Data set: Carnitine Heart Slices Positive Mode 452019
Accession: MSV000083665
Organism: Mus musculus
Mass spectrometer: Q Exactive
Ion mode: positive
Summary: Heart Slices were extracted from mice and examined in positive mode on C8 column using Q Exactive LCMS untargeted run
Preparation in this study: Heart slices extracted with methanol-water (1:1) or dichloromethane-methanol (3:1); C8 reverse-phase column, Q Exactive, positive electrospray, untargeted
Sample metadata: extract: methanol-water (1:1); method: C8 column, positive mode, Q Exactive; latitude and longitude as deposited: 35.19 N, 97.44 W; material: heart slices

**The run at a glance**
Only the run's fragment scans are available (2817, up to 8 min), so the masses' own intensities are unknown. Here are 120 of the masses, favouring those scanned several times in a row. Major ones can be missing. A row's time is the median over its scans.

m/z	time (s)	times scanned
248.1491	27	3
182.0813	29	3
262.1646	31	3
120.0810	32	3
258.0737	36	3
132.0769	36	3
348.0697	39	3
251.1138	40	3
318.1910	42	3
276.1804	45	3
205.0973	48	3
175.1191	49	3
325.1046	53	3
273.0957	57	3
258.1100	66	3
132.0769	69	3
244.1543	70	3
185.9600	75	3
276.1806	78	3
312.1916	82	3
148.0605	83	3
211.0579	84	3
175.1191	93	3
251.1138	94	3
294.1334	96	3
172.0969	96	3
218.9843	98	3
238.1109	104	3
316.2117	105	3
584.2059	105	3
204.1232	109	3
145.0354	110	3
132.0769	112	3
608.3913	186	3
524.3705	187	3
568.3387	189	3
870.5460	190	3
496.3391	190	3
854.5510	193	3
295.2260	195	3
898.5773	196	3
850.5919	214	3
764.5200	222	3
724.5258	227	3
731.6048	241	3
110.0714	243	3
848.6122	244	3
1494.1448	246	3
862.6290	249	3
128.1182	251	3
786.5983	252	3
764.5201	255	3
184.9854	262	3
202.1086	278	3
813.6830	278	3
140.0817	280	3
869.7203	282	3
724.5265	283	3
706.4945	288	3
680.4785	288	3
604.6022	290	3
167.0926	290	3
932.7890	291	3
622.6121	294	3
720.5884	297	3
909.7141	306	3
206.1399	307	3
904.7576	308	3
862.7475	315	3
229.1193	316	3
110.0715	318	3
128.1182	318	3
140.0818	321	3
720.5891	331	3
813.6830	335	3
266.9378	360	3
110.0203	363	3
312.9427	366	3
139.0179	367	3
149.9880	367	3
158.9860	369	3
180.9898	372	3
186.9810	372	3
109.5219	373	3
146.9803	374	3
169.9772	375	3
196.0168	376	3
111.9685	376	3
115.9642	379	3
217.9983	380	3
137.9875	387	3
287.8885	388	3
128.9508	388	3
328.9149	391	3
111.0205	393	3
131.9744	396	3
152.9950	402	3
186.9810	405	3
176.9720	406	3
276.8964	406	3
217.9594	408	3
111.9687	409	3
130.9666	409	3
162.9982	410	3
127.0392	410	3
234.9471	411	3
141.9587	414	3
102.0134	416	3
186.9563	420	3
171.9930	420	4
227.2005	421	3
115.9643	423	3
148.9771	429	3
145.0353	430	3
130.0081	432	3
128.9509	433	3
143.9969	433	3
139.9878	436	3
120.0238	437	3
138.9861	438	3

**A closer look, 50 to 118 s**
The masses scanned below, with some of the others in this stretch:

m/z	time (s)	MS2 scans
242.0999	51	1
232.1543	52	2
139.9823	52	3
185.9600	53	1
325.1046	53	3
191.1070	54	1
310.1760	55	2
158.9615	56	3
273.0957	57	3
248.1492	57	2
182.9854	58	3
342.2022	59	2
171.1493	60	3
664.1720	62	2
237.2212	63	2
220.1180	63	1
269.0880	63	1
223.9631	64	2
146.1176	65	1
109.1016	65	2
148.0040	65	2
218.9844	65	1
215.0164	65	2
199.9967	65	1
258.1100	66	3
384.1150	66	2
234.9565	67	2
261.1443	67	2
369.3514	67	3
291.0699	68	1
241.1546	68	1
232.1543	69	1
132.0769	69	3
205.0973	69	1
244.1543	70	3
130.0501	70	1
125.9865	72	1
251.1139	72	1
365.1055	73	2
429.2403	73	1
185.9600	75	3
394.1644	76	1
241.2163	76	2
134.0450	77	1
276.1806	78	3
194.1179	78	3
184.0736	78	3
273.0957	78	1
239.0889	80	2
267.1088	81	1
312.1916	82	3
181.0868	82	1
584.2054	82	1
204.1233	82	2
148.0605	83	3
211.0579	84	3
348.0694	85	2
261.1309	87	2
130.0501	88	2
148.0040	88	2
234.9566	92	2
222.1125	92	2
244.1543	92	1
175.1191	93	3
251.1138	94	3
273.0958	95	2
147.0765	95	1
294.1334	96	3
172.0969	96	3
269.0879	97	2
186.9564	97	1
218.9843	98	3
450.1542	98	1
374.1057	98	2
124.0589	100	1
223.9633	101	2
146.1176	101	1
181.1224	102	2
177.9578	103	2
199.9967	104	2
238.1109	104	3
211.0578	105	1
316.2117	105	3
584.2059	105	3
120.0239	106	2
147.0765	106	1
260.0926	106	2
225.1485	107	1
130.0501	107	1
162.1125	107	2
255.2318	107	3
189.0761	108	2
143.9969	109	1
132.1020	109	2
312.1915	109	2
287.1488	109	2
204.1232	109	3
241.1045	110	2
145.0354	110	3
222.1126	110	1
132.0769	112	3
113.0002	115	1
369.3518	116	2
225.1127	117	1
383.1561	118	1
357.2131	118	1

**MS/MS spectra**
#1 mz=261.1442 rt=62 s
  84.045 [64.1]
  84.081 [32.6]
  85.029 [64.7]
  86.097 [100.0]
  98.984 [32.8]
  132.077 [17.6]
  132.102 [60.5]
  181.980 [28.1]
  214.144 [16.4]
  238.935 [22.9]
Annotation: C11H21N2O5+; most likely C11H20N2O5 as [M+H]+. No structure assigned.
Possible structures for C11H20N2O5 [M+H]+ (probability): gamma-Glutamylleucine, CC(C)CC(NC(=O)CCC(N)C(=O)O)C(=O)O (36%); gamma-Glu-Ile, CCC(C)C(NC(=O)CCC(N)C(=O)O)C(=O)O (29%); 2-[[(4S)-4-amino-4-carboxybutanoyl]amino]hexanoic acid, CCCCC(NC(=O)CCC(N)C(=O)O)C(=O)O (4%); something else (31%)
Peaks: 84.045: C4H6NO+; 84.081: C5H10N+; 85.029: C4H5O2+; 86.097: C5H12N+; 132.102: C6H14NO2+

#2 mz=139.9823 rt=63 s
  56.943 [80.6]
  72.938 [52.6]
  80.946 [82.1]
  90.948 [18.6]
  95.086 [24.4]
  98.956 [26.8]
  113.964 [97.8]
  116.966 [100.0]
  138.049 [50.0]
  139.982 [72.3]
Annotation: Reads as inorganic or metal-containing ion.

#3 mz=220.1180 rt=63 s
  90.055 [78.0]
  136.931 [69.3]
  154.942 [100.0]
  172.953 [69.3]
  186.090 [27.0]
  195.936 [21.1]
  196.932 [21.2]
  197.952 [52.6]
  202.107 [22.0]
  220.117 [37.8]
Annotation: [M+H]+ of C9H17NO5, probably pantothenic acid, CC(C)(CO)C(O)C(=O)NCCC(=O)O. Some main peaks are unassigned, so the spectrum may be mixed.

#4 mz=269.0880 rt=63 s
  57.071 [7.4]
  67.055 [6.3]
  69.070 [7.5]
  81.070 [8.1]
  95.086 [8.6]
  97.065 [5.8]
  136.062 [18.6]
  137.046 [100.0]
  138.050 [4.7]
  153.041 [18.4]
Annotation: [M+H]+ of C10H12N4O5, probably Inosine, O=c1nc[nH]c2c1ncn2C1OC(CO)C(O)C1O.
Possible structures for C10H12N4O5 [M+H]+ (probability): Inosine, O=c1nc[nH]c2c1ncn2C1OC(CO)C(O)C1O (73%); Allopurinol riboside, OCC1OC(n2ncc3c(O)ncnc32)C(O)C1O (6%); something else (21%)
Peaks: 57.071: C4H9+; 67.055: C5H7+; 69.070: C5H9+; 81.070: C6H9+; 95.086: C7H11+; 97.065: C6H9O+; 136.062: C4H10NO4+; 137.046: C5H5N4O+ (piece *n1cnc2c(=O)nc[nH]c21); 153.041: C5H5N4O2+

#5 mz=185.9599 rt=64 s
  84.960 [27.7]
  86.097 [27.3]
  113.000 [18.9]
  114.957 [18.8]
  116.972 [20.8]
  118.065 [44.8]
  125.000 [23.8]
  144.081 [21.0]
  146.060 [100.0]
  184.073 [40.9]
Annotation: Not annotated.

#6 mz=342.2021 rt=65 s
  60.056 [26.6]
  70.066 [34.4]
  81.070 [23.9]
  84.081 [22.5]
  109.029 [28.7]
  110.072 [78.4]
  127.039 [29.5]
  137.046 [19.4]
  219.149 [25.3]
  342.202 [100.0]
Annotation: Fragments with one fitting formula: 110.072 C5H8N3+, 109.029 C6H5O2+, 84.081 C5H10N+, 81.070 C6H9+, 70.066 C4H8N+. Commonly read as 110.072 (histidine immonium), 84.081 (lysine or pipecolate immonium), 70.066 (proline immonium), though other structures fit.

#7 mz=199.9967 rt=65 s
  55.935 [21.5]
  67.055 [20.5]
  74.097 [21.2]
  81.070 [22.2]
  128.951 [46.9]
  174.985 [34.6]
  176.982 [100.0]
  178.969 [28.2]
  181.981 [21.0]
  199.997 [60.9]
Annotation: Reads as iron adduct ion (FeC2H9N4O2Na+). A better scan would help confirm this.

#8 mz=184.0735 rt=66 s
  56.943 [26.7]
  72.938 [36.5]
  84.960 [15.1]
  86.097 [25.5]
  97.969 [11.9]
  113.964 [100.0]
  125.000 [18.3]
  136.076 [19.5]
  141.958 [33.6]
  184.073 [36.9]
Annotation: The ion is C5H15NO4P+. A better scan would help confirm this. Some main peaks are unassigned, so the spectrum may be mixed.

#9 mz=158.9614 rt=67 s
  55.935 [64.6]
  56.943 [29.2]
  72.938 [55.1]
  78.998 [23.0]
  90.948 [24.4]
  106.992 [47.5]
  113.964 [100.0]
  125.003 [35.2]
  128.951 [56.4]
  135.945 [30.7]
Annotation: Reads as salt cluster ion.

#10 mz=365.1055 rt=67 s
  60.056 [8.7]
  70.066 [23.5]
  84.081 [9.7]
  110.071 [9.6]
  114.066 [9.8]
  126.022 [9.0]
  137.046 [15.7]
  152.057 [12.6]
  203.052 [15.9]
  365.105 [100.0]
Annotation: Fragments with one fitting formula: 114.066 C4H8N3O+, 110.071 C5H8N3+, 84.081 C5H10N+, 70.066 C4H8N+. Commonly read as 110.071 (histidine immonium), 84.081 (lysine or pipecolate immonium), 70.066 (proline immonium), though other structures fit.

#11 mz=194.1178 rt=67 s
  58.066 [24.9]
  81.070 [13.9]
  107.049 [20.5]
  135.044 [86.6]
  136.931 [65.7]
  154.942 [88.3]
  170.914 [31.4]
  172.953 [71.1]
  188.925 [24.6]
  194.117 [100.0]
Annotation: C11H16NO2+; most likely C11H15NO2 as [M+H]+. No structure assigned.

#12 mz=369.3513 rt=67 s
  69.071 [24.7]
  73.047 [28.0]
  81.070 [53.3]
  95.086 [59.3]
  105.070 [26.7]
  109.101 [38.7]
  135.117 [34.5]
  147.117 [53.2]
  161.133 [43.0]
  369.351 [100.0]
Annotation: Fragments with one fitting formula: 161.133 C12H17+, 147.117 C11H15+, 135.117 C10H15+, 109.101 C8H13+, 105.070 C8H9+, 95.086 C7H11+, 81.070 C6H9+, 69.071 C5H9+.

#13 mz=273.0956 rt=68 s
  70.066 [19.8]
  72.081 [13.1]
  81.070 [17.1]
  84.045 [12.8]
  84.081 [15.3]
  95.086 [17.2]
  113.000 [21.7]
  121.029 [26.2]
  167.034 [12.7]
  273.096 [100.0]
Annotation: Best ion formula, uncertain: C11H14N4NaO3+. Another ion of the same compound would help confirm this.
Peaks: 70.066: C4H8N+; 72.081: C4H10N+; 81.070: C6H9+; 84.045: C4H6NO+; 84.081: C5H10N+; 95.086: C7H11+; 121.029: C7H5O2+; 167.034: C7H4N4Na+; 273.096: C11H14N4NaO3+ (precursor)

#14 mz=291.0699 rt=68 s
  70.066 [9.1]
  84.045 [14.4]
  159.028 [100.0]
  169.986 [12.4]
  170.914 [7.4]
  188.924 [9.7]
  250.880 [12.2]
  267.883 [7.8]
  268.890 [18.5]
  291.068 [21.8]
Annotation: Comes out with scan 4, and together they fit one molecule, C10H12N4O5, as [M+H]+ there and [M+Na]+ here. [M+Na]+ of C10H12N4O5, probably Inosine, O=c1nc[nH]c2c1ncn2C1OC(CO)C(O)C1O.
Possible structures for C10H12N4O5 [M+Na]+ (probability): Inosine, O=c1nc[nH]c2c1ncn2C1OC(CO)C(O)C1O (78%); something else (22%)
Peaks: 70.066: C4H8N+; 84.045: C4H6NO+; 159.028: C5H4N4NaO+; 291.068: C10H12N4NaO5+ (precursor)

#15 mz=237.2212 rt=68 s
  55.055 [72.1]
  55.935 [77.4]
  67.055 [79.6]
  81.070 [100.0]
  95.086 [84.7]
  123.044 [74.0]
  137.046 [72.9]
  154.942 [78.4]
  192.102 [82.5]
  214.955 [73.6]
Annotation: Best ion formula, uncertain: C16H29O+. Some main peaks are unassigned, so the spectrum may be mixed.

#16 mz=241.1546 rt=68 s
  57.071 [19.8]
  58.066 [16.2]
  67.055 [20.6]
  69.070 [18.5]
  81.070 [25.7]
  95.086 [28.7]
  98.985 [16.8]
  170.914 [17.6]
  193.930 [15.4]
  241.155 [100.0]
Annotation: Best ion formula, uncertain: C12H21N2O3+. The call may need more than this one scan.
Peaks: 57.071: C4H9+; 58.066: C3H8N+; 67.055: C5H7+; 69.070: C5H9+; 81.070: C6H9+; 95.086: C7H11+; 241.155: C12H21N2O3+ (precursor)

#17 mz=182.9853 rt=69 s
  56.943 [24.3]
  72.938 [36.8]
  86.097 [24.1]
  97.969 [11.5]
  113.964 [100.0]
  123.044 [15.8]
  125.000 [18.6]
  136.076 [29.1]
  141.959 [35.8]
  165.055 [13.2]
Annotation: Reads as iron adduct ion (FeC5H7N2O2+).

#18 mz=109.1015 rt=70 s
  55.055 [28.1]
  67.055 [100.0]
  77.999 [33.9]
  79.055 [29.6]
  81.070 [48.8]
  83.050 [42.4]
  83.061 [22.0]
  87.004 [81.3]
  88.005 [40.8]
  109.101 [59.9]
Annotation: Best ion formula, uncertain: C8H13+. A better scan would help confirm this.

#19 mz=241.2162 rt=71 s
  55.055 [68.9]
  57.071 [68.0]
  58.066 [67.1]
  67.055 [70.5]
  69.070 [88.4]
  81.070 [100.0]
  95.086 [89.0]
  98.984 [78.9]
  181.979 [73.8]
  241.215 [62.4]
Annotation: Fragments with one fitting formula: 95.086 C7H11+, 81.070 C6H9+, 69.070 C5H9+, 67.055 C5H7+, 57.071 C4H9+, 55.055 C4H7+.

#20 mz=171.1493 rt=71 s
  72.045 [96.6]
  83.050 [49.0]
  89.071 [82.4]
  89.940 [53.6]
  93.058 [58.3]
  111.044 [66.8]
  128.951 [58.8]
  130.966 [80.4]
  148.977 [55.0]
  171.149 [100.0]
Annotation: Best ion formula, uncertain: C9H19N2O+.

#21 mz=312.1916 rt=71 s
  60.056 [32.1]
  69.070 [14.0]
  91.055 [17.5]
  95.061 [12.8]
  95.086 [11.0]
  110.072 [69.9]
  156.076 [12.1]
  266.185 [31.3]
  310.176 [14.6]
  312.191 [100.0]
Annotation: C15H26N3O4+; most likely C15H25N3O4 as [M+H]+. No structure assigned.
Possible structures for C15H25N3O4 [M+H]+ (probability): O=C(CCCCCCCCO)NC(Cc1cnc[nH]1)C(=O)O (in silico) (7%); CCCCCCCC(O)C(=O)NC(Cc1cnc[nH]1)C(=O)O (in silico) (6%); something else (87%)
Peaks: 69.070: C5H9+; 91.055: C7H7+; 95.061: C5H7N2+; 95.086: C7H11+; 110.072: C5H8N3+; 156.076: C6H10N3O2+; 312.191: C15H26N3O4+ (precursor)

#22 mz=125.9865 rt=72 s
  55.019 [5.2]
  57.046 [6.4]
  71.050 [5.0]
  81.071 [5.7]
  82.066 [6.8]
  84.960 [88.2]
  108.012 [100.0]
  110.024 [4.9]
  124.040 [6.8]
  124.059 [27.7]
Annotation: Unknown.

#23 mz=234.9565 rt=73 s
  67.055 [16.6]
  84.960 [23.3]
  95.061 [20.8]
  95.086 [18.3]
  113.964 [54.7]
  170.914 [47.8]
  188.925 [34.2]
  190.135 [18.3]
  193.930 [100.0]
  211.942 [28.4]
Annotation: Reads as iron adduct ion (FeC5H8N2O3Cl+).

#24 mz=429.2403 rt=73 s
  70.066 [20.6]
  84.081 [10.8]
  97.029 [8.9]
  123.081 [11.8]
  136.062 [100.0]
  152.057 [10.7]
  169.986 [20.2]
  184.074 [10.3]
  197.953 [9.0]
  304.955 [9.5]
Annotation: Fragments with one fitting formula: 123.081 C8H11O+, 97.029 C5H5O2+, 84.081 C5H10N+, 70.066 C4H8N+. Commonly read as 70.066 (proline immonium), though other structures fit.

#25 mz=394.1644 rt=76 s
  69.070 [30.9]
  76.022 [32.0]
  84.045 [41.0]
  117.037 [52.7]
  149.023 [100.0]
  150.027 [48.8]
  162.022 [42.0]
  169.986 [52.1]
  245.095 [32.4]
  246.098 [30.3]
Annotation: Best ion formula, uncertain: C15H28N3O7S+.
Possible structures for C15H27N3O7S [M+H]+ (probability): NC(CCC(=O)NC(CSCCCCCO)C(=O)NCC(=O)O)C(=O)O (8%); CC(C)(CCO)SCC(NC(=O)CCC(N)C(=O)O)C(=O)NCC(=O)O (3%); something else (89%)
Peaks: 69.070: C5H9+; 76.022: C2H6NS+; 84.045: C4H6NO+; 117.037: C5H9OS+; 149.023: C8H5O3+; 162.022: C5H8NO3S+; 245.095: C10H17N2O3S+; 246.098: C10H16NO6+

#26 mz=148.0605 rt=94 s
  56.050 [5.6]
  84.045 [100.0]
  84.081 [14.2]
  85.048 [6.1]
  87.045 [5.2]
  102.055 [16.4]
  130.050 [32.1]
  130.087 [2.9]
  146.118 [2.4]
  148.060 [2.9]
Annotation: Neutral formula C5H9NO4 ([M+H]+); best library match glutamic acid, SMILES NC(CCC(=O)O)C(=O)O.
Peaks: 56.050: C3H6N+; 84.045: C4H6NO+; 102.055: C4H8NO2+; 130.050: C5H8NO3+; 148.060: C5H10NO4+ (precursor)

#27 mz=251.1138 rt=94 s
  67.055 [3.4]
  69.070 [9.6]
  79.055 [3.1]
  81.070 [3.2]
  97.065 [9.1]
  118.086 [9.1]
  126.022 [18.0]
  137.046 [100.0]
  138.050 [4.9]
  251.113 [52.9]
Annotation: Level 4: C11H15N4O3+.
Peaks: 69.070: C5H9+; 97.065: C6H9O+; 118.086: C5H12NO2+; 137.046: C5H5N4O+; 251.113: C11H15N4O3+ (precursor)

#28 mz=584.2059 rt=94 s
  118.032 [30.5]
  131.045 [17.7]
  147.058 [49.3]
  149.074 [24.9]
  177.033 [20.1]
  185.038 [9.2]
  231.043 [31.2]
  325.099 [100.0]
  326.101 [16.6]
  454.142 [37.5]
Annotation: C21H38N5O10S2+; most likely C21H37N5O10S2 as [M+H]+. No structure assigned.
Possible structures for C21H37N5O10S2 [M+H]+ (probability): CC(C)(CO)C(O)C(=O)NCCC(=O)NCCSSCC(NC(=O)CCC(N)C(=O)O)C(=O)NCC(=O)O (in silico) (23%); something else (77%)
Peaks: 118.032: C4H8NOS+; 131.045: C4H7N2O3+; 147.058: C5H11N2OS+; 149.074: C5H13N2OS+; 185.038: C7H9N2O2S+

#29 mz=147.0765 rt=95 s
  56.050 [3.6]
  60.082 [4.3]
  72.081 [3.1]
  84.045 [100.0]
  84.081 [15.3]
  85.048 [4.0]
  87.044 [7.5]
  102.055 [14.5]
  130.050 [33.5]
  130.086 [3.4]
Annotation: [M+H]+ of Glutamine (C5H10N2O3); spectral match. NC(CCC(=N)O)C(=O)O.
Peaks: 56.050: C3H6N+; 84.045: C4H6NO+; 102.055: C4H8NO2+; 130.050: C5H8NO3+

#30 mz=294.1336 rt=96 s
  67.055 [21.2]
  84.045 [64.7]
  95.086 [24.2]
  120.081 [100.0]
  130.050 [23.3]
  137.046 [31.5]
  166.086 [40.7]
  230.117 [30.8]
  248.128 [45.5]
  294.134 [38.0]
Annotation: Best ion formula, uncertain: C15H20NO5+.
Possible structures for C15H19NO5 [M+H]+ (probability): 6-[(1-carboxy-2-phenylethyl)amino]-6-oxohexanoic acid, O=C(O)CCCCC(=O)NC(Cc1ccccc1)C(=O)O (in silico) (9%); something else (91%)
Peaks: 67.055: C5H7+; 84.045: C4H6NO+; 95.086: C7H11+; 120.081: C8H10N+; 130.050: C5H8NO3+; 137.046: C4H9O5+; 166.086: C9H12NO2+; 230.117: C14H16NO2+; 248.128: C14H18NO3+; 294.134: C15H20NO5+ (precursor)

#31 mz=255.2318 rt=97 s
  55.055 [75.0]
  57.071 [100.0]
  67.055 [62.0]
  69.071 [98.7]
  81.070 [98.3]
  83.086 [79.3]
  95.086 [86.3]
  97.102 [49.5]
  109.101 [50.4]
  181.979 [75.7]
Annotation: Level 4: C16H31O2+.
Peaks: 55.055: C4H7+; 57.071: C4H9+; 67.055: C5H7+; 69.071: C5H9+; 81.070: C6H9+; 83.086: C6H11+; 95.086: C7H11+; 97.102: C7H13+; 109.101: C8H13+

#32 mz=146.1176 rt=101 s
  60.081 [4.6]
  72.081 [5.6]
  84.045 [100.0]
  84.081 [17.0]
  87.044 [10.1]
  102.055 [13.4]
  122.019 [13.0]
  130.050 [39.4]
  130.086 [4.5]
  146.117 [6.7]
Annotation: The ion is C7H16NO2+.
Peaks: 60.081: C3H10N+; 72.081: C4H10N+; 84.045: C4H6NO+; 84.081: C5H10N+; 87.044: C4H7O2+; 102.055: C4H8NO2+; 130.086: C6H12NO2+; 146.117: C7H16NO2+ (precursor)

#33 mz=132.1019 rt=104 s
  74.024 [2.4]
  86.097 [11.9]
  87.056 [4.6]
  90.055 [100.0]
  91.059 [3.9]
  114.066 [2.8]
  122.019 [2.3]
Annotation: C6H14NO2+; most likely C6H13NO2 as [M+H]+. No structure assigned. Class: Carboxylic acids and derivatives.
Possible structures for C6H13NO2 [M+H]+ (probability): 2-(propan-2-ylamino)propanoic acid, CC(C)NC(C)C(=O)O (6%); Leucine, CC(C)CC(N)C(=O)O (5%); something else (89%)
Peaks: 86.097: C5H12N+; 90.055: C3H8NO2+

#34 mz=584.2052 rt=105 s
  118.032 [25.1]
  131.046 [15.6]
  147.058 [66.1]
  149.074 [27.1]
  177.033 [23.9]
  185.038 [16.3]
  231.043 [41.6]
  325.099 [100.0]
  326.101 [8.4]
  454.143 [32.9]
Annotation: C21H38N5O10S2+; most likely C21H37N5O10S2 as [M+H]+. No structure assigned.
Possible structures for C21H37N5O10S2 [M+H]+ (probability): CC(C)(CO)C(O)C(=O)NCCC(=O)NCCSSCC(NC(=O)CCC(N)C(=O)O)C(=O)NCC(=O)O (in silico) (23%); something else (77%)
Peaks: 118.032: C4H8NOS+; 131.046: C4H7N2O3+; 147.058: C5H11N2OS+; 149.074: C5H13N2OS+; 185.038: C7H9N2O2S+

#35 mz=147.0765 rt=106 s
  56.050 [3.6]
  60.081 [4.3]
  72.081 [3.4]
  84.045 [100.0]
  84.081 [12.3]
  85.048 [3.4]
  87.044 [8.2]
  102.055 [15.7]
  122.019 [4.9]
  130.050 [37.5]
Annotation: C5H10N2O3, seen as [M+H]+. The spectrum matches Glutamine, N=C(O)CCC(N)C(=O)O (MSI level 2).
Peaks: 56.050: C3H6N+; 84.045: C4H6NO+; 102.055: C4H8NO2+; 130.050: C5H8NO3+

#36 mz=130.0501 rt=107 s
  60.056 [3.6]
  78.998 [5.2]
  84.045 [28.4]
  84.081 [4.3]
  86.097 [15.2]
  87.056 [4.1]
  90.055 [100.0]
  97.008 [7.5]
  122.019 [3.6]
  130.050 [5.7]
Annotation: The ion is C5H8NO3+.
Possible structures for C5H7NO3 [M+H]+ (probability): Pyroglutamic acid, O=C1CCC(C(=O)O)N1 (13%); something else (87%)
Peaks: 84.045: C4H6NO+; 130.050: C5H8NO3+ (precursor)

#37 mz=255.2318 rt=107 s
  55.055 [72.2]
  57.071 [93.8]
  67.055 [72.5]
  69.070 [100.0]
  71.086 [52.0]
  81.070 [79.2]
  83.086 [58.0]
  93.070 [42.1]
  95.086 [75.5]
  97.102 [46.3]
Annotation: Level 4: C16H31O2+.
Peaks: 55.055: C4H7+; 57.071: C4H9+; 67.055: C5H7+; 69.070: C5H9+; 71.086: C5H11+; 81.070: C6H9+; 83.086: C6H11+; 93.070: C7H9+; 95.086: C7H11+; 97.102: C7H13+

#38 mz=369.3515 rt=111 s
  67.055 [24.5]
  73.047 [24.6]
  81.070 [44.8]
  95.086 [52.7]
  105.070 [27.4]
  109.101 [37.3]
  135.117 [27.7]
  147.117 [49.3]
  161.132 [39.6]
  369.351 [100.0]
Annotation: Formula only (level 4): ion C27H45+; adduct uncertain.
Peaks: 67.055: C5H7+; 81.070: C6H9+; 95.086: C7H11+; 105.070: C8H9+; 109.101: C8H13+; 135.117: C10H15+; 147.117: C11H15+; 161.132: C12H17+; 369.351: C27H45+ (precursor)

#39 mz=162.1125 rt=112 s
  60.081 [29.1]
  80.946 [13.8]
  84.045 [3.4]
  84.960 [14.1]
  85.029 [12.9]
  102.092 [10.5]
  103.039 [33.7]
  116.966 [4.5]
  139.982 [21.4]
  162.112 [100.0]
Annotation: The ion is C7H16NO3+.
Peaks: 60.081: C3H10N+; 84.045: C4H6NO+; 85.029: C4H5O2+; 102.092: C5H12NO+; 103.039: C4H7O3+; 162.112: C7H16NO3+ (precursor)

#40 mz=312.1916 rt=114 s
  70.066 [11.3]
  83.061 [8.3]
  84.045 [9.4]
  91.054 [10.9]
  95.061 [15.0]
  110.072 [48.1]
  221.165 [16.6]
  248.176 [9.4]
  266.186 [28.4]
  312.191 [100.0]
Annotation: C15H26N3O4+; most likely C15H25N3O4 as [M+H]+. No structure assigned.
Possible structures for C15H25N3O4 [M+H]+ (probability): O=C(CCCCCCCCO)NC(Cc1cnc[nH]1)C(=O)O (in silico) (7%); CCCCCCCC(O)C(=O)NC(Cc1cnc[nH]1)C(=O)O (in silico) (6%); something else (87%)
Peaks: 70.066: C4H8N+; 83.061: C4H7N2+; 84.045: C4H6NO+; 91.054: C7H7+; 95.061: C5H7N2+; 110.072: C5H8N3+; 221.165: C13H21N2O+; 248.176: C14H22N3O+; 266.186: C14H24N3O2+; 312.191: C15H26N3O4+ (precursor)

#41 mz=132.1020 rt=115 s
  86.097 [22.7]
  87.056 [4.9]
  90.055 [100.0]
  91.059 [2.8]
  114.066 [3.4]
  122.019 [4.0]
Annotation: C6H14NO2+; most likely C6H13NO2 as [M+H]+. No structure assigned.
Possible structures for C6H13NO2 [M+H]+ (probability): 2-(propan-2-ylamino)propanoic acid, CC(C)NC(C)C(=O)O (6%); Leucine, CC(C)CC(N)C(=O)O (5%); something else (89%)
Peaks: 86.097: C5H12N+; 90.055: C3H8NO2+

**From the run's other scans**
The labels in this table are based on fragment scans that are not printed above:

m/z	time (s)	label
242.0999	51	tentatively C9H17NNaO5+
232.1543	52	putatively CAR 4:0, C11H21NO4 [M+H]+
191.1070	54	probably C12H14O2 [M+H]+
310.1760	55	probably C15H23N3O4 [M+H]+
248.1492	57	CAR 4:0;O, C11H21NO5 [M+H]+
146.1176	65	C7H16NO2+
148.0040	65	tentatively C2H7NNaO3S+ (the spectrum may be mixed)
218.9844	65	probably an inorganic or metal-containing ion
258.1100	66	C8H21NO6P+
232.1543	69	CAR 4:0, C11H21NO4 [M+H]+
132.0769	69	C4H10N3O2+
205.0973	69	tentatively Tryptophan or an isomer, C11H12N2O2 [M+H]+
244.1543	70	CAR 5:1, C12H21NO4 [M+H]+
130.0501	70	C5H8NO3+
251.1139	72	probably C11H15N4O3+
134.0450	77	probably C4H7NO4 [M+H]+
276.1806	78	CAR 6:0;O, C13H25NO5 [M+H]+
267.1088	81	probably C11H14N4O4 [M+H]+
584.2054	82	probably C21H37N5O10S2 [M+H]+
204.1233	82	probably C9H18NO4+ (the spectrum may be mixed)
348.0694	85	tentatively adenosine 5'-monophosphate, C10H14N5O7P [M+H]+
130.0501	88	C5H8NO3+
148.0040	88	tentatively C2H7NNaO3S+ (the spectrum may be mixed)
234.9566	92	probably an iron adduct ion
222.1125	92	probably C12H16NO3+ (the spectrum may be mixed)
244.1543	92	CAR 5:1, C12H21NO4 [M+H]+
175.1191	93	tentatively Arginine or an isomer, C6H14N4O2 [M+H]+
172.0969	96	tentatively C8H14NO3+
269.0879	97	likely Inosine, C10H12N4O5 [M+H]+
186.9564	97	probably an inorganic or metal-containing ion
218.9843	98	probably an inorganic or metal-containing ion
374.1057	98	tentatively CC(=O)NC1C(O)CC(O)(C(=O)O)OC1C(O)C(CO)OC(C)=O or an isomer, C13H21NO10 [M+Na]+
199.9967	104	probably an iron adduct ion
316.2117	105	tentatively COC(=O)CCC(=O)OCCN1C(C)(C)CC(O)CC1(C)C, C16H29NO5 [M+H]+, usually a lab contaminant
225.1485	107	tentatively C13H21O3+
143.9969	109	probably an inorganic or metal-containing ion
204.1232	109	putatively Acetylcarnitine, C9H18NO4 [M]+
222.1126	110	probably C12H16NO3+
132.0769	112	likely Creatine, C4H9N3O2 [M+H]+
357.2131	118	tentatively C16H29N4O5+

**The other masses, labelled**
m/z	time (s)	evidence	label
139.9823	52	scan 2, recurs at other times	probably an inorganic or metal-containing ion (perhaps background, or a peak's tail)
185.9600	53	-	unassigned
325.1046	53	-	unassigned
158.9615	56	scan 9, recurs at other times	probably a salt cluster ion (perhaps background, or a peak's tail)
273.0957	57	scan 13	tentatively C11H14N4NaO3+
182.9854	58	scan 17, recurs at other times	probably an iron adduct ion (perhaps background, or a peak's tail)
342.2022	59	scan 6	unassigned
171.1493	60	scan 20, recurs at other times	tentatively C9H19N2O+ (perhaps background, or a peak's tail)
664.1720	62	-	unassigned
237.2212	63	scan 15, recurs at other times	tentatively C16H29O+ (the spectrum may be mixed) (perhaps background, or a peak's tail)
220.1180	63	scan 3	likely pantothenic acid, C9H17NO5 [M+H]+ (the spectrum may be mixed)
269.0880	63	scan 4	likely Inosine, C10H12N4O5 [M+H]+
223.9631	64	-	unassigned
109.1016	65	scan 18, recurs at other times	tentatively C8H13+ (perhaps background, or a peak's tail)
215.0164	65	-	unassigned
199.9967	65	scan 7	probably an iron adduct ion
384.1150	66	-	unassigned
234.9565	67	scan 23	probably an iron adduct ion
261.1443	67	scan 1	probably C11H20N2O5 [M+H]+
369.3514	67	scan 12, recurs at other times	unassigned (perhaps background, or a peak's tail)
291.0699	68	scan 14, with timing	probably [M+Na]+ of the molecule that gives 269.0880 (likely Inosine)
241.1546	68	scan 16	tentatively C12H21N2O3+
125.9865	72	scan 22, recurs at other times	unassigned (perhaps background, or a peak's tail)
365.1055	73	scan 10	unassigned
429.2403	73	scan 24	unassigned
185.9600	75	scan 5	unassigned
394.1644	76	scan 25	tentatively C15H28N3O7S+
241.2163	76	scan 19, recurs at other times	unassigned (perhaps background, or a peak's tail)
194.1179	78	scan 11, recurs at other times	probably C11H15NO2 [M+H]+ (perhaps background, or a peak's tail)
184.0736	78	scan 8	probably C5H15NO4P+ (the spectrum may be mixed)
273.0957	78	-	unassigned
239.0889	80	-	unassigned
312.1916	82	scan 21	probably C15H25N3O4 [M+H]+
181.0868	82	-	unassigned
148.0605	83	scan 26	putatively glutamic acid, C5H9NO4 [M+H]+
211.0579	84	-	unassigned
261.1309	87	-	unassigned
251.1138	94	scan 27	C11H15N4O3+
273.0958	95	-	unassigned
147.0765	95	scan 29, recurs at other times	putatively Glutamine, C5H10N2O3 [M+H]+ (perhaps background, or a peak's tail)
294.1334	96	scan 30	tentatively C15H20NO5+
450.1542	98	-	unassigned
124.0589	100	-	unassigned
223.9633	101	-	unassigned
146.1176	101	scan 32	C7H16NO2+
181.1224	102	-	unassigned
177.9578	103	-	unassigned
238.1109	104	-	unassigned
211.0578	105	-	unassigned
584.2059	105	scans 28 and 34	probably C21H37N5O10S2 [M+H]+
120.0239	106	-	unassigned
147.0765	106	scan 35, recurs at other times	putatively Glutamine, C5H10N2O3 [M+H]+ (perhaps background, or a peak's tail)
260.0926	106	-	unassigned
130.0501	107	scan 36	C5H8NO3+
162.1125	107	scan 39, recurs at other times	C7H16NO3+ (perhaps background, or a peak's tail)
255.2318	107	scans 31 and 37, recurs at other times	C16H31O2+ (perhaps background, or a peak's tail)
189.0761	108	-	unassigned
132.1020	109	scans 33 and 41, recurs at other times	probably C6H13NO2 [M+H]+ (perhaps background, or a peak's tail)
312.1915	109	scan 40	probably C15H25N3O4 [M+H]+
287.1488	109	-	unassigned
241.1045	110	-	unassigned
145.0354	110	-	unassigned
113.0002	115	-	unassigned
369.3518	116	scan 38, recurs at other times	C27H45+ (perhaps background, or a peak's tail)
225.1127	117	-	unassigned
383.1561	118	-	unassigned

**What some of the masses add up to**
- At 63 s, 2 masses probably come from one molecule, likely Inosine (C10H12N4O5): 269.0880 [M+H]+ and 291.0699 [M+Na]+.